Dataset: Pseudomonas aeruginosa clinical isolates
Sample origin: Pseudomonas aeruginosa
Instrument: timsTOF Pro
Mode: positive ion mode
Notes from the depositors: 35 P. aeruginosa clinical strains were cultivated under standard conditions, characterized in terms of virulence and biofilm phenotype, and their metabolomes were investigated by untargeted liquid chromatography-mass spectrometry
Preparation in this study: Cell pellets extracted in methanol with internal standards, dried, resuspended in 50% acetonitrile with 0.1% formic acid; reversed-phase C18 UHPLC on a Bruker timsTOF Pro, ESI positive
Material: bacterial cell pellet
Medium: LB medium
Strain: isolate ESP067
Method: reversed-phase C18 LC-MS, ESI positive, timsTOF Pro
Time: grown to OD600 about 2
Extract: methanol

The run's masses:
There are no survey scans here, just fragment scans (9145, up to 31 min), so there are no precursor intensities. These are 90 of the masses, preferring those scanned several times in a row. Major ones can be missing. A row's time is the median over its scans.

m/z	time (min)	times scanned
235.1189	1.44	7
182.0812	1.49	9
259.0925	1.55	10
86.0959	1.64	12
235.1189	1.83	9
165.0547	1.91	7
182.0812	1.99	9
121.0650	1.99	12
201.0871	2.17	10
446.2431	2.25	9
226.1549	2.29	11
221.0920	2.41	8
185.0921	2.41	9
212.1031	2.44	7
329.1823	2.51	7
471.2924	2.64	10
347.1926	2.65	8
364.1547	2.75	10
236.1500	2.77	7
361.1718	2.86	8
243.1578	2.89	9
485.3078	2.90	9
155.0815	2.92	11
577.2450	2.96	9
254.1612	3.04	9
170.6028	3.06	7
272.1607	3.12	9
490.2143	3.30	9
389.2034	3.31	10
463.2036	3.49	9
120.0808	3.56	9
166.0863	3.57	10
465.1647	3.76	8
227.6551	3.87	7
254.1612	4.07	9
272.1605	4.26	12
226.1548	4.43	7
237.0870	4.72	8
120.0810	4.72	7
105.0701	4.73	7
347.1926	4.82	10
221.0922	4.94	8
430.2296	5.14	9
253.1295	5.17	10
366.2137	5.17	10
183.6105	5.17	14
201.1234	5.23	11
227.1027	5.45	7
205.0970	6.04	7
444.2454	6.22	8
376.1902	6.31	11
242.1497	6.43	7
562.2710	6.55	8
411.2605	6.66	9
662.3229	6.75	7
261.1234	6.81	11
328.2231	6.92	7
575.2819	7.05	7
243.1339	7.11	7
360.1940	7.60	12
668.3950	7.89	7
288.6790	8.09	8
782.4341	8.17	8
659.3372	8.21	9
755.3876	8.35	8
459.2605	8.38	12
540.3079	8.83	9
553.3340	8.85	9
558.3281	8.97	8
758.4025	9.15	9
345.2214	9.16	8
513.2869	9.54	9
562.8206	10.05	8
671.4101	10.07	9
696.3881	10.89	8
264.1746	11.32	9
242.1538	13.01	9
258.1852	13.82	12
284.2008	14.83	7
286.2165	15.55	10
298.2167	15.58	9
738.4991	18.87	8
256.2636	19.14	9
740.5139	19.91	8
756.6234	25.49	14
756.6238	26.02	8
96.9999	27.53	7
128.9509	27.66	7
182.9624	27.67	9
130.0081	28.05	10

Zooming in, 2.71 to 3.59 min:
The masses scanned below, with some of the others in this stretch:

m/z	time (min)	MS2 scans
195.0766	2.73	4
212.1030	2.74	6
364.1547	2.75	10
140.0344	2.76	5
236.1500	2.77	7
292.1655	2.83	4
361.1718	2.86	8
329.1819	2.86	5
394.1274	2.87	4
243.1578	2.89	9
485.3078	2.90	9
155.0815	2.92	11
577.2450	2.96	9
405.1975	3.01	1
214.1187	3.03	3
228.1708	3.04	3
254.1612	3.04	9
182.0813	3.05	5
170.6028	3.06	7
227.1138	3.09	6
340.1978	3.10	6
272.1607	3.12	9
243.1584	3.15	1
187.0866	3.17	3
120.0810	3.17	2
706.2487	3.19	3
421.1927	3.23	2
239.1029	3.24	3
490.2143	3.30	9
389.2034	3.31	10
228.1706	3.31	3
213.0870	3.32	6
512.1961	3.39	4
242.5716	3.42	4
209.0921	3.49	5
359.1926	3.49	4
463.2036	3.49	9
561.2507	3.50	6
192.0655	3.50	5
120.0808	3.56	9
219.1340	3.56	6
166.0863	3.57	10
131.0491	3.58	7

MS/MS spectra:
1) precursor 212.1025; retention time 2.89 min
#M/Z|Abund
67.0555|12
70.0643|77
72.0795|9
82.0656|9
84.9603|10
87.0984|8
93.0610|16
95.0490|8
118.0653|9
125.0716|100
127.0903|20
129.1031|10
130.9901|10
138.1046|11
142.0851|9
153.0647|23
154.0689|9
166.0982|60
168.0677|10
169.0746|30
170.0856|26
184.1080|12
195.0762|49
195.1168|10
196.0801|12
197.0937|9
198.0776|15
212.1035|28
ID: C9H14N3O3+; most likely C9H13N3O3 as [M+H]+. No structure assigned.
Peaks:
- m/z 70.0643 C4H8N+
- m/z 82.0656 C5H8N+
- m/z 95.0490 C6H7O+
- m/z 118.0653 C8H8N+ (CH6N2O3 lost)
- m/z 125.0716 C6H9N2O+ (C3H5NO2 lost)
- m/z 129.1031 C6H13N2O+ (C3HNO2 lost)
- m/z 166.0982 C8H12N3O+ (CH2O2 lost)
- m/z 184.1080 C8H14N3O2+ (CO lost)
- m/z 195.0762 C9H11N2O3+ (NH3 lost)
- m/z 212.1035 precursor

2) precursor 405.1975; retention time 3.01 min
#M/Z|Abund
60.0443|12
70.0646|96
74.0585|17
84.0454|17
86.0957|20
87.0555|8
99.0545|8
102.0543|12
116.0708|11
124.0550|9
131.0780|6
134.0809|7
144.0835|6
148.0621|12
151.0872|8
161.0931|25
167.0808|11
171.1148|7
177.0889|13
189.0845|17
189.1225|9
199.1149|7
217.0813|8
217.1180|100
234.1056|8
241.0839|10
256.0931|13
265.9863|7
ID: Best ion formula, uncertain: C16H29N4O8+.
Ranked candidates for C16H28N4O8 [M+H]+:
- O=C(O)CN1CCCN(CC(=O)O)CCN(CC(=O)O)CN(CC(=O)O)CC1 0.08
- CC(O)C(NC(=O)C1CCCN1C(=O)C(NC(=O)C(N)CO)C(C)O)C(=O)O (in silico) 0.05
- CC(O)C(N)C(=O)NC(CO)C(=O)N1CCCC1C(=O)NC(C(=O)O)C(C)O (in silico) 0.04
- not listed 0.83
Peaks:
- m/z 60.0443 C2H6NO+
- m/z 70.0646 C4H8N+
- m/z 84.0454 C4H6NO+
- m/z 86.0957 C5H12N+
- m/z 87.0555 C3H7N2O+
- m/z 99.0545 C4H7N2O+
- m/z 102.0543 C4H8NO2+
- m/z 116.0708 C5H10NO2+
- m/z 134.0809 C5H12NO3+
- m/z 151.0872 C8H11N2O+
- m/z 161.0931 C6H13N2O3+
- m/z 167.0808 C8H11N2O2+
- m/z 177.0889 C9H11N3O+•
- m/z 189.1225 C8H17N2O3+
- m/z 217.0813 C8H13N2O5+
- m/z 217.1180 C9H17N2O4+
- m/z 256.0931 C10H14N3O5+

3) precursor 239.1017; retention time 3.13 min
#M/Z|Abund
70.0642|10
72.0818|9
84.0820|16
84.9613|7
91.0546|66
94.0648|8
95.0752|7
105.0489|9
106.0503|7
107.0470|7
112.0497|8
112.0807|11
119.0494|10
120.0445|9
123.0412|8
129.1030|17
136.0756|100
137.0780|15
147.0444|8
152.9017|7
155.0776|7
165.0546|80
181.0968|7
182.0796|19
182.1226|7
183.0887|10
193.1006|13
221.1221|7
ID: [M+H]+ of C11H14N2O4; a weak lead is Gly-Tyr, NCC(=O)NC(Cc1ccc(O)cc1)C(=O)O or something close to it. Likely class: Carboxylic acids and derivatives.
Peaks:
- m/z 70.0642 C4H8N+
- m/z 72.0818 C4H10N+
- m/z 91.0546 C7H7+
- m/z 94.0648 C6H8N+
- m/z 106.0503 C3H8NO3+
- m/z 119.0494 C8H7O+
- m/z 120.0445 C7H6NO+
- m/z 136.0756 C8H10NO+
- m/z 147.0444 C9H7O2+ (C2H8N2O2 lost)
- m/z 165.0546 C9H9O3+ (C2H6N2O lost)
- m/z 181.0968 C9H13N2O2+ (C2H2O2 lost)

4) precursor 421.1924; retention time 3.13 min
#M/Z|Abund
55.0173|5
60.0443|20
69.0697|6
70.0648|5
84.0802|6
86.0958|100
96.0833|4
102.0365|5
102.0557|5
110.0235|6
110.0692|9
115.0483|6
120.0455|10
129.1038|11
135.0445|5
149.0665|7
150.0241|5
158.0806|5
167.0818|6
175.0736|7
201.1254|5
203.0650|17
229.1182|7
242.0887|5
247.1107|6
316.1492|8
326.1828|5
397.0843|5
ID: C16H29N4O9+; most likely C16H28N4O9 as [M+H]+. No structure assigned. This scan alone may not settle the call.
Peaks:
- m/z 55.0173 C3H3O+
- m/z 60.0443 C2H6NO+
- m/z 69.0697 C5H9+
- m/z 70.0648 C4H8N+
- m/z 84.0802 C5H10N+
- m/z 86.0958 C5H12N+
- m/z 102.0557 C4H8NO2+
- m/z 110.0235 C5H4NO2+
- m/z 135.0445 C8H7O2+
- m/z 158.0806 C7H12NO3+
- m/z 167.0818 C8H11N2O2+
- m/z 229.1182 C10H17N2O4+
- m/z 316.1492 C13H22N3O6+

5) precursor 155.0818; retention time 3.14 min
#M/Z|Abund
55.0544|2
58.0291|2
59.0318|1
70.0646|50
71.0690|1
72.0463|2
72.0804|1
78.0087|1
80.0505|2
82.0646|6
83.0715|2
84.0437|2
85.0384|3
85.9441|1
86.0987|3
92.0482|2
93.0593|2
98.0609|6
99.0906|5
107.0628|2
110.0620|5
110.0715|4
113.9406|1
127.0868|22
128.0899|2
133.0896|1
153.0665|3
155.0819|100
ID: [M+H]+ of C7H10N2O2; probably Cyclo-prolylglycine, O=C1NCC(=O)N2CCCC12 or a near isomer. Likely class: Carboxylic acids and derivatives.
Peaks:
- m/z 70.0646 C4H8N+ (C3H3NO2 lost)
- m/z 82.0646 C5H8N+ (C2H3NO2 lost)
- m/z 84.0437 C4H6NO+ (C3H5NO lost)
- m/z 98.0609 C5H8NO+ (C2H3NO lost)
- m/z 127.0868 C6H11N2O+ (CO lost)
- m/z 155.0819 precursor

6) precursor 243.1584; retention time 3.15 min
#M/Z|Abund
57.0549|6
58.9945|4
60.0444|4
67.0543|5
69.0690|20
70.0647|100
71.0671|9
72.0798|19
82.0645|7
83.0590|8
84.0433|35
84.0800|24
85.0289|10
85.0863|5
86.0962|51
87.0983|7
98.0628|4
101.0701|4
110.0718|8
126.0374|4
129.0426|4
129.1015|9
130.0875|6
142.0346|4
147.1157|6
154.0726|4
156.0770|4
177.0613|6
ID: Fragments with one fitting formula: 86.0962 C5H12N+, 85.0289 C4H5O2+, 82.0645 C5H8N+, 70.0647 C4H8N+, 67.0543 C5H7+.

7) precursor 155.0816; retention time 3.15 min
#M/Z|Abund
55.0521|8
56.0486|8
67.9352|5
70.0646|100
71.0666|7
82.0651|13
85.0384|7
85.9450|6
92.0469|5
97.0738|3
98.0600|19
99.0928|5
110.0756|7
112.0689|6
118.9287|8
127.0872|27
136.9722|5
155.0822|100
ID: [M+H]+ of C7H10N2O2; probably Cyclo-prolylglycine, O=C1NCC(=O)N2CCCC12 or a near isomer. Likely class: Carboxylic acids and derivatives. This scan alone may not settle the call.
Peaks:
- m/z 56.0486 C3H6N+ (C4H5NO2 lost)
- m/z 70.0646 C4H8N+ (C3H3NO2 lost)
- m/z 82.0651 C5H8N+ (C2H3NO2 lost)
- m/z 98.0600 C5H8NO+ (C2H3NO lost)
- m/z 127.0872 C6H11N2O+ (CO lost)
- m/z 155.0822 precursor

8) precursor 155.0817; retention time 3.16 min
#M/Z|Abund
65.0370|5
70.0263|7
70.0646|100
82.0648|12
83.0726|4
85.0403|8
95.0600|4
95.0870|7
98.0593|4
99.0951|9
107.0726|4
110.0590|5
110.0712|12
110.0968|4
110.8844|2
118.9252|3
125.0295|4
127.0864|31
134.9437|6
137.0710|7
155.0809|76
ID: [M+H]+ of C7H10N2O2; probably Cyclo-prolylglycine, O=C1NCC(=O)N2CCCC12 or a near isomer. Likely class: Carboxylic acids and derivatives.
Peaks:
- m/z 70.0646 C4H8N+ (C3H3NO2 lost)
- m/z 82.0648 C5H8N+ (C2H3NO2 lost)
- m/z 85.0403 C3H5N2O+ (C4H6O lost)
- m/z 95.0600 C5H7N2+ (C2H4O2 lost)
- m/z 127.0864 C6H11N2O+ (CO lost)
- m/z 137.0710 C7H9N2O+ (H2O lost)
- m/z 155.0809 precursor

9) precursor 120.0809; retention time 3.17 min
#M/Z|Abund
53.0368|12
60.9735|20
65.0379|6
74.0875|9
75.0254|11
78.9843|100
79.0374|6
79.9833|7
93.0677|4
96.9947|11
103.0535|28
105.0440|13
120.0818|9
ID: Composition C8H10N+; not identified further. This scan alone may not settle the call. Some main peaks are unassigned, so the spectrum may be mixed.

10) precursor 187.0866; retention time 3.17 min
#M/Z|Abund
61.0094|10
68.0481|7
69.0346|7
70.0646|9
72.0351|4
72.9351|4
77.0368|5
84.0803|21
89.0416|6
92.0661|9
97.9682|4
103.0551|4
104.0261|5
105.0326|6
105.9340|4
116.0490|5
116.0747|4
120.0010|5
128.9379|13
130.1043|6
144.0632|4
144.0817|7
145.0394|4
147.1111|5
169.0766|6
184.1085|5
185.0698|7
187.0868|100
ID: C11H11N2O+; most likely C11H10N2O as [M+H]+. No structure assigned.

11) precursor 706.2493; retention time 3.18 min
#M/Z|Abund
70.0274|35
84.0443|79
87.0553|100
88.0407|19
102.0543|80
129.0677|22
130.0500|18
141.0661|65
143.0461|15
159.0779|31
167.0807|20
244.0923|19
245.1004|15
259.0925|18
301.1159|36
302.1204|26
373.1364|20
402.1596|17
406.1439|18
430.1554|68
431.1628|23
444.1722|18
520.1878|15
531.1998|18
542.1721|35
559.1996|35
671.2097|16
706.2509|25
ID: Fragments with one fitting formula: 141.0661 C6H9N2O2+, 130.0500 C5H8NO3+, 87.0553 C3H7N2O+, 84.0443 C4H6NO+.

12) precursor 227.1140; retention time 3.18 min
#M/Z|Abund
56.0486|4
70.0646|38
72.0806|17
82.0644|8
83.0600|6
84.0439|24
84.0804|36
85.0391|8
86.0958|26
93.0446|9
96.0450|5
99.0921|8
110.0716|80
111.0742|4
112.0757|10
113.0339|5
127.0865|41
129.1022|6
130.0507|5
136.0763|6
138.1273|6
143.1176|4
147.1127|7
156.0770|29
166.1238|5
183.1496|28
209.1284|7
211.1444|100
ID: C9H15N4O3+; most likely C9H14N4O3 as [M+H]+. No structure assigned. Likely class: Carboxylic acids and derivatives.
Peaks:
- m/z 70.0646 C4H8N+
- m/z 72.0806 C4H10N+
- m/z 82.0644 C5H8N+
- m/z 83.0600 C4H7N2+
- m/z 84.0439 C4H6NO+
- m/z 84.0804 C5H10N+
- m/z 85.0391 C3H5N2O+
- m/z 86.0958 C5H12N+
- m/z 93.0446 C5H5N2+
- m/z 96.0450 C5H6NO+
- m/z 99.0921 C5H11N2+
- m/z 110.0716 C5H8N3+
- m/z 113.0339 C4H5N2O2+
- m/z 127.0865 C6H11N2O+
- m/z 129.1022 C6H13N2O+ (C3H2N2O2 lost)
- m/z 130.0507 C5H8NO3+ (C4H7N3 lost)
- m/z 136.0763 C8H10NO+ (CH5N3O2 lost)
- m/z 156.0770 C6H10N3O2+ (C3H5NO lost)

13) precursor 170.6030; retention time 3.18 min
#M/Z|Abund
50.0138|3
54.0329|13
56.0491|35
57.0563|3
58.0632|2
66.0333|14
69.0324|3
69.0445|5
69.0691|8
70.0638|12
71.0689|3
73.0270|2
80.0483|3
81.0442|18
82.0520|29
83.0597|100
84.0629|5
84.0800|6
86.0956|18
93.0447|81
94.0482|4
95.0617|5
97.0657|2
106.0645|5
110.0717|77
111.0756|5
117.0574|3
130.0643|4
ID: Not annotated.

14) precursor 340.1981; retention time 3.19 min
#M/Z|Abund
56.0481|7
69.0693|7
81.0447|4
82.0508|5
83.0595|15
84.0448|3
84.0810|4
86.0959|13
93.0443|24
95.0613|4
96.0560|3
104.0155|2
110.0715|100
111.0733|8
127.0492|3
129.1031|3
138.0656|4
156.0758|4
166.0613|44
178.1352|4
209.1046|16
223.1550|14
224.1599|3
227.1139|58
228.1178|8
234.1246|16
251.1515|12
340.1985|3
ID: [M+H]+ of C15H25N5O4; a weak lead is CCC(C)C(N)C(=O)NC(Cc1cnc[nH]1)C(=O)NC(C)C(=O)O or something close to it. Likely class: Polypeptides.
Ranked candidates for C15H25N5O4 [M+H]+:
- CCC(C)C(N)C(=O)NC(Cc1cnc[nH]1)C(=O)NC(C)C(=O)O 0.46
- CC(C)CC(N)C(=O)NC(Cc1cnc[nH]1)C(=O)NC(C)C(=O)O 0.04
- not listed 0.50
Peaks:
- m/z 69.0693 C5H9+
- m/z 83.0595 C4H7N2+
- m/z 84.0810 C5H10N+
- m/z 86.0959 C5H12N+
- m/z 93.0443 C5H5N2+
- m/z 110.0715 C5H8N3+
- m/z 138.0656 C6H8N3O+
- m/z 166.0613 C7H8N3O2+
- m/z 209.1046 C11H15NO3+•
- m/z 223.1550 C11H19N4O+
- m/z 227.1139 C9H15N4O3+
- m/z 234.1246 C12H16N3O2+
- m/z 340.1985 precursor

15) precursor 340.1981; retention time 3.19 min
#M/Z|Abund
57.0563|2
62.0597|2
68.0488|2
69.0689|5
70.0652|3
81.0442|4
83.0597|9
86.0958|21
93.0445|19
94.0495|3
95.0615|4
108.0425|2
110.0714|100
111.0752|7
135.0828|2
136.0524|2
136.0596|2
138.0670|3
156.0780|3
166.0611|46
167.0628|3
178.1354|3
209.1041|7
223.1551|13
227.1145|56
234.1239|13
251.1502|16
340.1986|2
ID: [M+H]+ of C15H25N5O4; a weak lead is CCC(C)C(N)C(=O)NC(Cc1cnc[nH]1)C(=O)NC(C)C(=O)O or something close to it. Likely class: Polypeptides.
Ranked candidates for C15H25N5O4 [M+H]+:
- CCC(C)C(N)C(=O)NC(Cc1cnc[nH]1)C(=O)NC(C)C(=O)O 0.46
- CC(C)CC(N)C(=O)NC(Cc1cnc[nH]1)C(=O)NC(C)C(=O)O 0.04
- not listed 0.50
Peaks:
- m/z 81.0442 C4H5N2+
- m/z 83.0597 C4H7N2+
- m/z 86.0958 C5H12N+
- m/z 93.0445 C5H5N2+
- m/z 110.0714 C5H8N3+
- m/z 166.0611 C7H8N3O2+
- m/z 209.1041 C9H13N4O2+
- m/z 223.1551 C11H19N4O+
- m/z 227.1145 C9H15N4O3+
- m/z 234.1239 C12H16N3O2+
- m/z 251.1502 C12H19N4O2+ (C3H7NO2 lost)
- m/z 340.1986 precursor

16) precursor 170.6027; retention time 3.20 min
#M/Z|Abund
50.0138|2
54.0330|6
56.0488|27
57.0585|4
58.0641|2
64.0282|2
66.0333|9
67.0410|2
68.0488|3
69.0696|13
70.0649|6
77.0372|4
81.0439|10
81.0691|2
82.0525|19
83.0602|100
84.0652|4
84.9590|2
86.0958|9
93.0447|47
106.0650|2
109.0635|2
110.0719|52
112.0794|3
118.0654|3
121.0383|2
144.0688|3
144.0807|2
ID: Not annotated.

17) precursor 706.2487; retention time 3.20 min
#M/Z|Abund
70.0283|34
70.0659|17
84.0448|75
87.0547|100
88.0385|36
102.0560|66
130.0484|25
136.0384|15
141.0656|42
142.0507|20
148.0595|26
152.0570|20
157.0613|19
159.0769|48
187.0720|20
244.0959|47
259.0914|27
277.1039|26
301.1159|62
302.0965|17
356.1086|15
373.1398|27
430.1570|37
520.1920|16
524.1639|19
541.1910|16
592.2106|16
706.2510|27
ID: Fragments with one fitting formula: 159.0769 C6H11N2O3+, 157.0613 C6H9N2O3+, 141.0656 C6H9N2O2+, 87.0547 C3H7N2O+, 84.0448 C4H6NO+, 70.0283 C3H4NO+.

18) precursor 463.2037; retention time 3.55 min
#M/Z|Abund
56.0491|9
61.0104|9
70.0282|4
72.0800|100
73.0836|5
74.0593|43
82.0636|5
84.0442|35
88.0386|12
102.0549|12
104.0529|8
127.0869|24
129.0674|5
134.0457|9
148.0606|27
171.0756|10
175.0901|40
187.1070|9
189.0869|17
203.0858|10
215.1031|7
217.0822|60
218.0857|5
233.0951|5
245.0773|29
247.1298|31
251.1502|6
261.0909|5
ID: C18H31N4O10+; most likely C18H30N4O10 as [M+H]+. No structure assigned. Likely class: Polypeptides.
Peaks:
- m/z 56.0491 C3H6N+
- m/z 70.0282 C3H4NO+
- m/z 72.0800 C4H10N+
- m/z 74.0593 C3H8NO+
- m/z 84.0442 C4H6NO+
- m/z 88.0386 C3H6NO2+
- m/z 102.0549 C4H8NO2+
- m/z 127.0869 C6H11N2O+
- m/z 134.0457 C4H8NO4+
- m/z 148.0606 C5H10NO4+
- m/z 171.0756 C7H11N2O3+
- m/z 187.1070 C8H15N2O3+
- m/z 189.0869 C7H13N2O4+
- m/z 203.0858 C16H11+
- m/z 215.1031 C9H15N2O4+
- m/z 217.0822 C8H13N2O5+
- m/z 245.0773 C9H13N2O6+
- m/z 247.1298 C10H19N2O5+
- m/z 251.1502 C12H19N4O2+

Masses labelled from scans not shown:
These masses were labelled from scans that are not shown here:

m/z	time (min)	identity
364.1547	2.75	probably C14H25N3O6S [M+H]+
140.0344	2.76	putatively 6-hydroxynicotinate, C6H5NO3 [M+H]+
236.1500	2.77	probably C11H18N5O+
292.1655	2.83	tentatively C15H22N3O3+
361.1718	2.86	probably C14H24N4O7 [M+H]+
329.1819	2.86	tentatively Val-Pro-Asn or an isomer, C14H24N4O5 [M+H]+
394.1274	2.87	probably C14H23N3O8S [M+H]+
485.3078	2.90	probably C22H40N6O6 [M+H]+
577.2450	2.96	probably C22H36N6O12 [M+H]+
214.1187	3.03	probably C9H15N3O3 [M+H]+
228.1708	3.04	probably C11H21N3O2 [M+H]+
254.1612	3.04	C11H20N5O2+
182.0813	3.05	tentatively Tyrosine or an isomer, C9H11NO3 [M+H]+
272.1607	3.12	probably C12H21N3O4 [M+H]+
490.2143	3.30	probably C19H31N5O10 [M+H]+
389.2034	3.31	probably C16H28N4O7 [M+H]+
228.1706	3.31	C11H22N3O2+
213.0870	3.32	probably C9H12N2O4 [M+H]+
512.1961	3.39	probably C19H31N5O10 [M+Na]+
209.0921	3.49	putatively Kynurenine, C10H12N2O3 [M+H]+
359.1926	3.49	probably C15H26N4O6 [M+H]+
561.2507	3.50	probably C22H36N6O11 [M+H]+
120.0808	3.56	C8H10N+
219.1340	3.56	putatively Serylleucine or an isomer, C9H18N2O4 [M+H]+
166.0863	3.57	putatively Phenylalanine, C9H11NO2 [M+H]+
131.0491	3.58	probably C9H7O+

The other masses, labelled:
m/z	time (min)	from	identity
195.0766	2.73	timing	probably [M+H-NH3]+ of the molecule that gives 212.1030 (C9H13N3O3)
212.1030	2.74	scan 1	probably C9H13N3O3 [M+H]+
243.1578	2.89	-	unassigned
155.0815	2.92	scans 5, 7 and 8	likely Cyclo-prolylglycine or an isomer, C7H10N2O2 [M+H]+
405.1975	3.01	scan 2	tentatively C16H29N4O8+
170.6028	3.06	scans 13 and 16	unassigned
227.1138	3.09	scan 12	probably C9H14N4O3 [M+H]+
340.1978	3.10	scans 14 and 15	tentatively CCC(C)C(N)C(=O)NC(Cc1cnc[nH]1)C(=O)NC(C)C(=O)O or an isomer, C15H25N5O4 [M+H]+
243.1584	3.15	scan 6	unassigned
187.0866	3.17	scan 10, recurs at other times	probably C11H10N2O [M+H]+ (perhaps background, or a peak's tail)
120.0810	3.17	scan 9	probably C8H10N+ (the spectrum may be mixed)
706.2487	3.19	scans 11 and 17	unassigned
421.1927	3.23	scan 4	probably C16H28N4O9 [M+H]+
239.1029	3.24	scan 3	tentatively Gly-Tyr or an isomer, C11H14N2O4 [M+H]+
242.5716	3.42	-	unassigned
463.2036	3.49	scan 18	probably C18H30N4O10 [M+H]+
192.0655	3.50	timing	probably [M+H-NH3]+ of the molecule that gives 209.0921 (putatively Kynurenine)

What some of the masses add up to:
- At 2.74 min, 2 masses probably come from one molecule, C9H13N3O3: 212.1030 [M+H]+ and 195.0766 [M+H-NH3]+.
- At 3.49 min, 2 masses probably come from one molecule, putatively Kynurenine (C10H12N2O3): 209.0921 [M+H]+ and 192.0655 [M+H-NH3]+.